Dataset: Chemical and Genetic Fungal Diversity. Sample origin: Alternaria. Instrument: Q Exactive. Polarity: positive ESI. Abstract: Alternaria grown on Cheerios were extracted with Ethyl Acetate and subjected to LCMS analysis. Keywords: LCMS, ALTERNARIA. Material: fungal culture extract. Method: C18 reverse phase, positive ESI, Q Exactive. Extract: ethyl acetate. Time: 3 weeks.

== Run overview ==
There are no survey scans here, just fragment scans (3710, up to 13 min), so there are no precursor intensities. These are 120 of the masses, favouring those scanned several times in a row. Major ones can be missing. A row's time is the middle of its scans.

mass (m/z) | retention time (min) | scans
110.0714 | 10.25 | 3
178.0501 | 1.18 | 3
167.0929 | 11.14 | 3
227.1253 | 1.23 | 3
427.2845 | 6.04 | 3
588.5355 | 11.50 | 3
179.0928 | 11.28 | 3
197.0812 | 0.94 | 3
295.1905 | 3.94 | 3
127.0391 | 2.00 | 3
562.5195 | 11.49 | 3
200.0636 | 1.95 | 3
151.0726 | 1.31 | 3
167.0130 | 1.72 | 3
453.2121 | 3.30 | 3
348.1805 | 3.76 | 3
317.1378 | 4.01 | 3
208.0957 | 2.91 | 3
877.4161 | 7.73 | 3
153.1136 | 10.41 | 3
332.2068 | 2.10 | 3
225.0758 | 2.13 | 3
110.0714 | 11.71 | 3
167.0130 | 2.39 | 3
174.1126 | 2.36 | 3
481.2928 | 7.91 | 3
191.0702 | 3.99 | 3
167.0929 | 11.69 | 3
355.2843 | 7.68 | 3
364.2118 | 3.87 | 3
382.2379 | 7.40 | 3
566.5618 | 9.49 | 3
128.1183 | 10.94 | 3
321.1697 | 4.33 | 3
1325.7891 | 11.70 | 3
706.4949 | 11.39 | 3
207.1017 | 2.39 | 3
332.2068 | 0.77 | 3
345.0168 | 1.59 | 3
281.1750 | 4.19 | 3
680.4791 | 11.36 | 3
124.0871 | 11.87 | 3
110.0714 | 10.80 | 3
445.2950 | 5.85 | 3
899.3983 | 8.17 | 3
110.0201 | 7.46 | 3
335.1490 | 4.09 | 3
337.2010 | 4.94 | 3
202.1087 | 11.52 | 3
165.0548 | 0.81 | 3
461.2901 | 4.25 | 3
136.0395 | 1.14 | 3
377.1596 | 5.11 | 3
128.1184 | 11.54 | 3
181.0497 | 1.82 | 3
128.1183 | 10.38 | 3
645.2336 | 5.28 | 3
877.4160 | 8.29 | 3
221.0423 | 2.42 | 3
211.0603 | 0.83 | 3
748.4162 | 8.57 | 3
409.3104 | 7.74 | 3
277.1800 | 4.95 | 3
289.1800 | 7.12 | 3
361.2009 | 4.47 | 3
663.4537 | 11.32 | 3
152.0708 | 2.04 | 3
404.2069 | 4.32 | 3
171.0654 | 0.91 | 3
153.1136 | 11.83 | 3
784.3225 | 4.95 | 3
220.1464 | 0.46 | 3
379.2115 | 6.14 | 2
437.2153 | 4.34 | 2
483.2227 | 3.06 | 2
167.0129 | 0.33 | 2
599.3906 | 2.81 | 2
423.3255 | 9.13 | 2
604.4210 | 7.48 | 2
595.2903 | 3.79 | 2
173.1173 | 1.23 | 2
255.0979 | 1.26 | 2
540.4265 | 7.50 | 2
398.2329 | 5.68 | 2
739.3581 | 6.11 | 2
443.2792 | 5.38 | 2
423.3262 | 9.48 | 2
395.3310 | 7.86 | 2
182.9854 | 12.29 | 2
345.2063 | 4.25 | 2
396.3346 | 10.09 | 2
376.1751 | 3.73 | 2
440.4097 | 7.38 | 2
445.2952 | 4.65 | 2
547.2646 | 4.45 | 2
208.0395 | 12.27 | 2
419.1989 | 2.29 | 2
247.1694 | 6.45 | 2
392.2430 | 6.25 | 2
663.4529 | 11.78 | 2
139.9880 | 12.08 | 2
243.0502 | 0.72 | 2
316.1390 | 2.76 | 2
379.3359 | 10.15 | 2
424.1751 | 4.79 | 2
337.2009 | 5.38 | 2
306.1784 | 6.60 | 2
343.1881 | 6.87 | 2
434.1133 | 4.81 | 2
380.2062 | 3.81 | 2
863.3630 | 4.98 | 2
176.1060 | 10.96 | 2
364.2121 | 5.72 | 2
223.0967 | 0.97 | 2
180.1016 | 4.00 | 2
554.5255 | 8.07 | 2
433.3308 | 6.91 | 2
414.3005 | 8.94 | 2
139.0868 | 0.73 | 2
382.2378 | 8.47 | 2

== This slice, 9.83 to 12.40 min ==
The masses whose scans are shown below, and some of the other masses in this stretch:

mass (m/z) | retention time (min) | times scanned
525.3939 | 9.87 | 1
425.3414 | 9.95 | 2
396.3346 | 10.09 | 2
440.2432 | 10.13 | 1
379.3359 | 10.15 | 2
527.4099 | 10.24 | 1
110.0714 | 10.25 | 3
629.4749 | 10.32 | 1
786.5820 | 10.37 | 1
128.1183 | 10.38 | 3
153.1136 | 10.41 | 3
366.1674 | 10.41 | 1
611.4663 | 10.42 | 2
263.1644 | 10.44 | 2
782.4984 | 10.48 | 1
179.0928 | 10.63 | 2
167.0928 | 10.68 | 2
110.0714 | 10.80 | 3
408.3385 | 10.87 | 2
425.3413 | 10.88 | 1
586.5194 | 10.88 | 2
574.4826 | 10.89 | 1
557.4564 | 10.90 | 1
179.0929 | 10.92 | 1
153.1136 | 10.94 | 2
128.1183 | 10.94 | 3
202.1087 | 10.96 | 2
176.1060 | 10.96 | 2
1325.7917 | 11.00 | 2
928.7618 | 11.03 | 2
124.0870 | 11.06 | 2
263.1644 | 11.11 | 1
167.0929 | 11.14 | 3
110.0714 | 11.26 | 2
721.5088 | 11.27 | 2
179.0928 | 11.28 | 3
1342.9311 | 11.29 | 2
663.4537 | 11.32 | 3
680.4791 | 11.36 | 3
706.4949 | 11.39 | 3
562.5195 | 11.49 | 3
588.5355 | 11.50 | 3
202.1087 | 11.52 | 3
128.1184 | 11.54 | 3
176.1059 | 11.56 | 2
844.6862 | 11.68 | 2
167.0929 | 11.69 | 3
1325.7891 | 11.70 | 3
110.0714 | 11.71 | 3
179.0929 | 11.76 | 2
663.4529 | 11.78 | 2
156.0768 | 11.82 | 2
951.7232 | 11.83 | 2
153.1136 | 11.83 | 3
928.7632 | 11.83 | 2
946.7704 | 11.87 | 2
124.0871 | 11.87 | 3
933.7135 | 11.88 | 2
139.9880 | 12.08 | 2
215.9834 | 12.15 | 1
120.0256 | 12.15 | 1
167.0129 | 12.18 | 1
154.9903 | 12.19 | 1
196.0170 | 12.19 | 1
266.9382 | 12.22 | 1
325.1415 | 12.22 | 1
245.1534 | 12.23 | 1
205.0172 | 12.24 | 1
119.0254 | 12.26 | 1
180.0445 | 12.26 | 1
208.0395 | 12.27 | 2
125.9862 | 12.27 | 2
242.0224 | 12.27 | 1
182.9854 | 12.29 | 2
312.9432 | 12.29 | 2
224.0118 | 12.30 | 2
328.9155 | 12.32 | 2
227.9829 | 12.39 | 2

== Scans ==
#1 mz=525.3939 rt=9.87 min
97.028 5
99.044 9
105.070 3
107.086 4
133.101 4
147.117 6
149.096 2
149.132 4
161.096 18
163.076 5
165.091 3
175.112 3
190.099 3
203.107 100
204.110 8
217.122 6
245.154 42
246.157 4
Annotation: Fragment formulas: 245.154 C16H21O2+, 203.107 C13H15O2+. Ion formula C34H53O4+; adduct and structure open.

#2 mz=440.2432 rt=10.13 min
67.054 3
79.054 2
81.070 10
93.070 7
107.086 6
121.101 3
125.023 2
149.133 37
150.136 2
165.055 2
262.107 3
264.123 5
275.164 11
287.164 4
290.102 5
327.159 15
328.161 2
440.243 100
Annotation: Peaks explained: 327.159 C20H23O4+, 275.164 C17H23O3+, 149.133 C11H17+, 107.086 C8H11+, 93.070 C7H9+, 81.070 C6H9+. Ion formula probably C26H34NO5+.

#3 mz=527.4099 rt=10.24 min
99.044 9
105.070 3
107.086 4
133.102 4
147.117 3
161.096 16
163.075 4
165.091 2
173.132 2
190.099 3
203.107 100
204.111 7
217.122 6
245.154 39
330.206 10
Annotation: Assigned product ions: 245.154 C16H21O2+, 203.107 C13H15O2+. Ion formula C34H55O4+; adduct and structure open.

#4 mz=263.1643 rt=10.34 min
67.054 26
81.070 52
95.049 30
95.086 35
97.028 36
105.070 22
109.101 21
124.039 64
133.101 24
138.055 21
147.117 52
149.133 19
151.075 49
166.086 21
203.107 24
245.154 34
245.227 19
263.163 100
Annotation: Losses from the precursor: H2O to 245.154. Ion formula C16H23O3+; adduct and structure open.
Ranked candidates for C16H24O4 [M+H-H2O]+:
- CC1CCCC=CC2CC(O)CC2C(O)C=CC(=O)O1 0.28
- other 0.72

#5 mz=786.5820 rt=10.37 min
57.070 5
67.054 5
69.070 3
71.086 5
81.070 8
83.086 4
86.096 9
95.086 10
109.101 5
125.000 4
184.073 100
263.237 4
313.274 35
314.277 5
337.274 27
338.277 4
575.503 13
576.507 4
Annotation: By mass alone: 109.101 C8H13+, 95.086 C7H11+, 86.096 C5H12N+, 81.070 C6H9+, 57.070 C4H9+. No confident formula. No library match.

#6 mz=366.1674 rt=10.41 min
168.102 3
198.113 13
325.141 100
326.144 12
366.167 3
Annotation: Peaks explained: 325.141 C18H22NaO4+, 198.113 C10H16NO3+. Ion formula probably C20H25NNaO4+.

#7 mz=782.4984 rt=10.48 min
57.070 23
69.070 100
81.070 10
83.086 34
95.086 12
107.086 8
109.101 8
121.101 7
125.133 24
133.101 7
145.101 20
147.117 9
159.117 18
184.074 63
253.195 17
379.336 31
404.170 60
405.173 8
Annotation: By mass alone: 145.101 C11H13+, 125.133 C9H17+, 83.086 C6H11+, 69.070 C5H9+, 57.070 C4H9+. No confident formula. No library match.

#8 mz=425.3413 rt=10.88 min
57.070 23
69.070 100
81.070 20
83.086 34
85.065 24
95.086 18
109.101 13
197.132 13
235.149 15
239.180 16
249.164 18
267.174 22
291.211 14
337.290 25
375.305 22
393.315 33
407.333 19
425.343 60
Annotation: Peaks explained: 83.086 C6H11+, 69.070 C5H9+. Ion formula C29H45O2+; adduct and structure open.

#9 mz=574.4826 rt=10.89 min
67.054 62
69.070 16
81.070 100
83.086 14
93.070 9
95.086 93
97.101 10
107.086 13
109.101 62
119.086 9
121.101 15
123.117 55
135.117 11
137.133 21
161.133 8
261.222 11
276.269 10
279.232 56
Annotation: Assigned product ions: 95.086 C7H11+, 81.070 C6H9+, 67.054 C5H7+. Ion formula C36H64NO4+; adduct and structure open.

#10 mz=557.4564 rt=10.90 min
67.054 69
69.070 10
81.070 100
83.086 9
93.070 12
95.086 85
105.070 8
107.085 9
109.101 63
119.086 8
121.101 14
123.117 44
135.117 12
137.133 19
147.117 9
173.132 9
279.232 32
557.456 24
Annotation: Fragment formulas: 109.101 C8H13+, 95.086 C7H11+, 81.070 C6H9+, 67.054 C5H7+. Ion formula C36H61O4+; adduct and structure open. Likely class: Fatty Acyls.

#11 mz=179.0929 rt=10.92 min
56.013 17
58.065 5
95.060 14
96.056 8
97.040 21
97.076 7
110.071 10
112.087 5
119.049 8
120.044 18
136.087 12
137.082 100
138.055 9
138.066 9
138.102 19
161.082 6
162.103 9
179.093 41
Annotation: Assigned ions: 137.082 C6H9N4+, 120.044 C7H6NO+, 97.040 C4H5N2O+. Ion formula C8H11N4O+; adduct and structure open.

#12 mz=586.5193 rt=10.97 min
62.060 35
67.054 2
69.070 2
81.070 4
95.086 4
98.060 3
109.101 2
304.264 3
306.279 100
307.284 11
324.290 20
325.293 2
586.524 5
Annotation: Peaks explained: 324.290 C20H38NO2+, 306.279 C20H36NO+, 95.086 C7H11+, 62.060 C2H8NO+. C38H68NO3+; most likely C38H67NO3 as [M+H]+. No structure assigned. Likely class: Fatty Acyls.
Ranked candidates for C38H67NO3 [M+H]+:
- CCCCCC=CCC=CCCCCCCCC(=O)NCCOC(=O)CCCCCCCC=CCC=CCCCCC (in silico) 0.17
- CCCCCC=CCC=CCCCCCCCC(=O)N(CCO)C(=O)CCCCCCCC=CCC=CCCCCC 0.14
- other 0.69

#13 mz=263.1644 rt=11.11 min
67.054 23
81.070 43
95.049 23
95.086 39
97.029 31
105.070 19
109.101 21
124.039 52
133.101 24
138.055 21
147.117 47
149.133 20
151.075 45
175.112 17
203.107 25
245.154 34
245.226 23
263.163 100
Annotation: Losses from the precursor: H2O to 245.154. Fragments: 245.154 C16H21O2+, 151.075 C9H11O2+, 147.117 C11H15+, 97.029 C5H5O2+, 95.086 C7H11+, 81.070 C6H9+. Ion formula C16H23O3+; adduct and structure open.
Ranked candidates for C16H24O4 [M+H-H2O]+:
- CC1CCCC=CC2CC(O)CC2C(O)C=CC(=O)O1 0.28
- other 0.72

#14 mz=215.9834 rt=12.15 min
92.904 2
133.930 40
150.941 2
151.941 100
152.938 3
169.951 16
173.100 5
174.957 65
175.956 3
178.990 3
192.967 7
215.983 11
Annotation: Likely inorganic or metal-containing ion.

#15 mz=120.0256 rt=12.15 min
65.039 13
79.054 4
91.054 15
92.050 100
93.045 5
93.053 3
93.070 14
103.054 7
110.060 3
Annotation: No confident formula. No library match.

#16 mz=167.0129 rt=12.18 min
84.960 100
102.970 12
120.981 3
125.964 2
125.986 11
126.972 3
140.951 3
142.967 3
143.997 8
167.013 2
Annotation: Likely inorganic or metal-containing ion.

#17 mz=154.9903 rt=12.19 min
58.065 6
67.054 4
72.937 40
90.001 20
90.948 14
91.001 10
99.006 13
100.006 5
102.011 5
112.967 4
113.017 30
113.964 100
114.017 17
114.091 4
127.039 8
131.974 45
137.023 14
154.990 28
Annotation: Likely iron adduct ion: FeC4H7N2O+.

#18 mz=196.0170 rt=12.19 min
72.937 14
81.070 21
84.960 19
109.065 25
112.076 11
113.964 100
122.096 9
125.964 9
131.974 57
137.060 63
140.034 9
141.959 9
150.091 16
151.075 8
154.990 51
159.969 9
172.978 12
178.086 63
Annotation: Likely inorganic or metal-containing ion. This scan alone may not settle the call.

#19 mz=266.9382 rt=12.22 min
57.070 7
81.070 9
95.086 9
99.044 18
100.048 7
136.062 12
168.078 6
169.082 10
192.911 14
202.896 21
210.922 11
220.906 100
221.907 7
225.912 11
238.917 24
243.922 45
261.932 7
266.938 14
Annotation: Likely inorganic or metal-containing ion.

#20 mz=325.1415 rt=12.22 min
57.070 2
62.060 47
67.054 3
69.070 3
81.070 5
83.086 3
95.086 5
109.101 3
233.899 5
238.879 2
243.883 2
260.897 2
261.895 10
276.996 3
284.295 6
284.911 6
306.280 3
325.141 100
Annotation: Ion formula C18H22NaO4+; adduct and structure open. Another ion of the same compound would help confirm this.

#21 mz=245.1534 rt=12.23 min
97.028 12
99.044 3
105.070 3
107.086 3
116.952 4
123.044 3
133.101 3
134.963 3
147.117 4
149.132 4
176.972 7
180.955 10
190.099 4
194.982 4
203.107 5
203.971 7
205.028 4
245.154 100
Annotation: Losses from the precursor: C3H6 to 203.107. By mass alone: 149.132 C11H17+, 147.117 C11H15+, 133.101 C10H13+, 123.044 C7H7O2+, 97.028 C5H5O2+. No confident formula. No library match.

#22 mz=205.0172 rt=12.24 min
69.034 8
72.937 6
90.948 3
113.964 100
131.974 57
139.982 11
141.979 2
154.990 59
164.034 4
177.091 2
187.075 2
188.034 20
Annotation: Likely iron adduct ion: FeC7H9N4+.

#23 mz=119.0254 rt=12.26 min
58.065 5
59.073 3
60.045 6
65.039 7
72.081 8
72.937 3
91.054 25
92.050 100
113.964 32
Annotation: No confident formula. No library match.

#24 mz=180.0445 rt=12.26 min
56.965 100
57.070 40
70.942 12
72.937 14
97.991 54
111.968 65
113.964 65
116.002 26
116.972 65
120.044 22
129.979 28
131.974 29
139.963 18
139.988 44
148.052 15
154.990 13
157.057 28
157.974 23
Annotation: No confident formula. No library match.

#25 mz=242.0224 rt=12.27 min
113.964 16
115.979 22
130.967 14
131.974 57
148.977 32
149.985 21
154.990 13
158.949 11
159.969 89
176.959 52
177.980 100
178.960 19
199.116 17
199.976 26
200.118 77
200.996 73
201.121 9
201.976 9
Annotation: Likely inorganic or metal-containing ion.

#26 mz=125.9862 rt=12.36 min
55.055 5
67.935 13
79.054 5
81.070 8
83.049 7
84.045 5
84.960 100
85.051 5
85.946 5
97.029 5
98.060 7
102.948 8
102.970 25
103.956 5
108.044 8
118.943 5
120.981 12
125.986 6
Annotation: Likely calcium adduct ion: CaC3H4NO2+.

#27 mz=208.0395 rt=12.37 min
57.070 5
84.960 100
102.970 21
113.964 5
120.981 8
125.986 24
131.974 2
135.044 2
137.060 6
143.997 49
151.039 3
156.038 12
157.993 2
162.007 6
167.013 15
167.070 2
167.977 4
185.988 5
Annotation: Likely calcium adduct ion: CaC7H10N3O2+.

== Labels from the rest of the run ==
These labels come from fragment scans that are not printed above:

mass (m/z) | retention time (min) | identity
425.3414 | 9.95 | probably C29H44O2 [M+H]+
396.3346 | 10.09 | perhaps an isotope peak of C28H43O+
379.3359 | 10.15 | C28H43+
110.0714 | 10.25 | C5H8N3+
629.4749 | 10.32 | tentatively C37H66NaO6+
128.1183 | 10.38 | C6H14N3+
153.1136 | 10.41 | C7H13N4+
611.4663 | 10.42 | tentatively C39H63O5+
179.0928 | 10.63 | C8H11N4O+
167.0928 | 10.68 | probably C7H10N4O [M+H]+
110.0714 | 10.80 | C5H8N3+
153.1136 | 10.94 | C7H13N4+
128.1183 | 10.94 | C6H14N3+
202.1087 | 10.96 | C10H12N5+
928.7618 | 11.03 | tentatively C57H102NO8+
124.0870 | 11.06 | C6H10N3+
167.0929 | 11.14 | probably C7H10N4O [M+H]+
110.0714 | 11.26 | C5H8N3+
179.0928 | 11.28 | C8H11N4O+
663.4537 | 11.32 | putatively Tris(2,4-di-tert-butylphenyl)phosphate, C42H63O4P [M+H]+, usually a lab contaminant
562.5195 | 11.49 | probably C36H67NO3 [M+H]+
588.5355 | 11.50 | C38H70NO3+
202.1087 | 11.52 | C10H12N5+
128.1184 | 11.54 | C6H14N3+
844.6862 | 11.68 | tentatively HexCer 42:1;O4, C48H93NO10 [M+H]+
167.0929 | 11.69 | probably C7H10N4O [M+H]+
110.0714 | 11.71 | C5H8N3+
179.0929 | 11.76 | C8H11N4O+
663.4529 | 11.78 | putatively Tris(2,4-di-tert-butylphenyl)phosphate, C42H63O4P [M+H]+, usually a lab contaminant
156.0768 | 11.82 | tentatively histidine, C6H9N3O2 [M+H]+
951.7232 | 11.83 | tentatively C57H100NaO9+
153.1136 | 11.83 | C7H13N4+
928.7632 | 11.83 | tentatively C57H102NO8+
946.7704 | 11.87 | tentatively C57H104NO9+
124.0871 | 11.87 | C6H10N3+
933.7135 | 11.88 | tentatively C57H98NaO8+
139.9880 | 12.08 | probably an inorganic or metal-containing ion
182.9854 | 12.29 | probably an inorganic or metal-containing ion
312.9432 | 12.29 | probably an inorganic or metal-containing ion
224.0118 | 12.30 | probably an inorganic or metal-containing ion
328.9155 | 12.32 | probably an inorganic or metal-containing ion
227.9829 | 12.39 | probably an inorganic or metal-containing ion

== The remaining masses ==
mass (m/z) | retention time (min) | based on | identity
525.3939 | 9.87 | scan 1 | C34H53O4+
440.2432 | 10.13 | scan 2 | tentatively C26H34NO5+
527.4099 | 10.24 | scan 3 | C34H55O4+
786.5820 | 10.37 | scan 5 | unknown
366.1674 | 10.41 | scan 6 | tentatively C20H25NNaO4+
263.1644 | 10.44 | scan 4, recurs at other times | C16H23O3+ (perhaps background, or a peak's tail)
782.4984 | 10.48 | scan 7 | unknown
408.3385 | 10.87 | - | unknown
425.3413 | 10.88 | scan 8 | C29H45O2+
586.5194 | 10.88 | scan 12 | probably C38H67NO3 [M+H]+
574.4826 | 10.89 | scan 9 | C36H64NO4+
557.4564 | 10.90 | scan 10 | C36H61O4+
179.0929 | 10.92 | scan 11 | C8H11N4O+
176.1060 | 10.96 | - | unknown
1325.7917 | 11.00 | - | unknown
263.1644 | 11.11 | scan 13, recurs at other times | C16H23O3+ (perhaps background, or a peak's tail)
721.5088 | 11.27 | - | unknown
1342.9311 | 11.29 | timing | probably [2M+NH4]+ of the molecule that gives 663.4537 (putatively Tris(2,4-di-tert-butylphenyl)phosphate), usually a lab contaminant
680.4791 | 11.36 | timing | probably [M+NH4]+ of the molecule that gives 663.4537 (putatively Tris(2,4-di-tert-butylphenyl)phosphate), usually a lab contaminant
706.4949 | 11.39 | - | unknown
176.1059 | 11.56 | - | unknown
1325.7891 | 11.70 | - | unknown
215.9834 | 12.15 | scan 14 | probably an inorganic or metal-containing ion
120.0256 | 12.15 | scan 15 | unknown
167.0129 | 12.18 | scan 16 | probably an inorganic or metal-containing ion
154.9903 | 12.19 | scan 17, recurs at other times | probably an iron adduct ion (perhaps background, or a peak's tail)
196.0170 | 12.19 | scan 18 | probably an inorganic or metal-containing ion
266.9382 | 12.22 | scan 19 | probably an inorganic or metal-containing ion
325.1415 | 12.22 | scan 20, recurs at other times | probably C18H22NaO4+ (perhaps background, or a peak's tail)
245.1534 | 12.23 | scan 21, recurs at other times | unknown (perhaps background, or a peak's tail)
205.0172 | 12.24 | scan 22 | probably an iron adduct ion
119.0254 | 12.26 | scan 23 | unknown
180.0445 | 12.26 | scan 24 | unknown
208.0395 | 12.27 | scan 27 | probably a calcium adduct ion
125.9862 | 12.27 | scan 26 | probably a calcium adduct ion
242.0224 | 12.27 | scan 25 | probably an inorganic or metal-containing ion

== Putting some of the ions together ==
- At 11.32 min, 3 masses probably come from one molecule, putatively Tris(2,4-di-tert-butylphenyl)phosphate (C42H63O4P), usually a lab contaminant: 663.4537 [M+H]+, 680.4791 [M+NH4]+ and 1342.9311 [2M+NH4]+.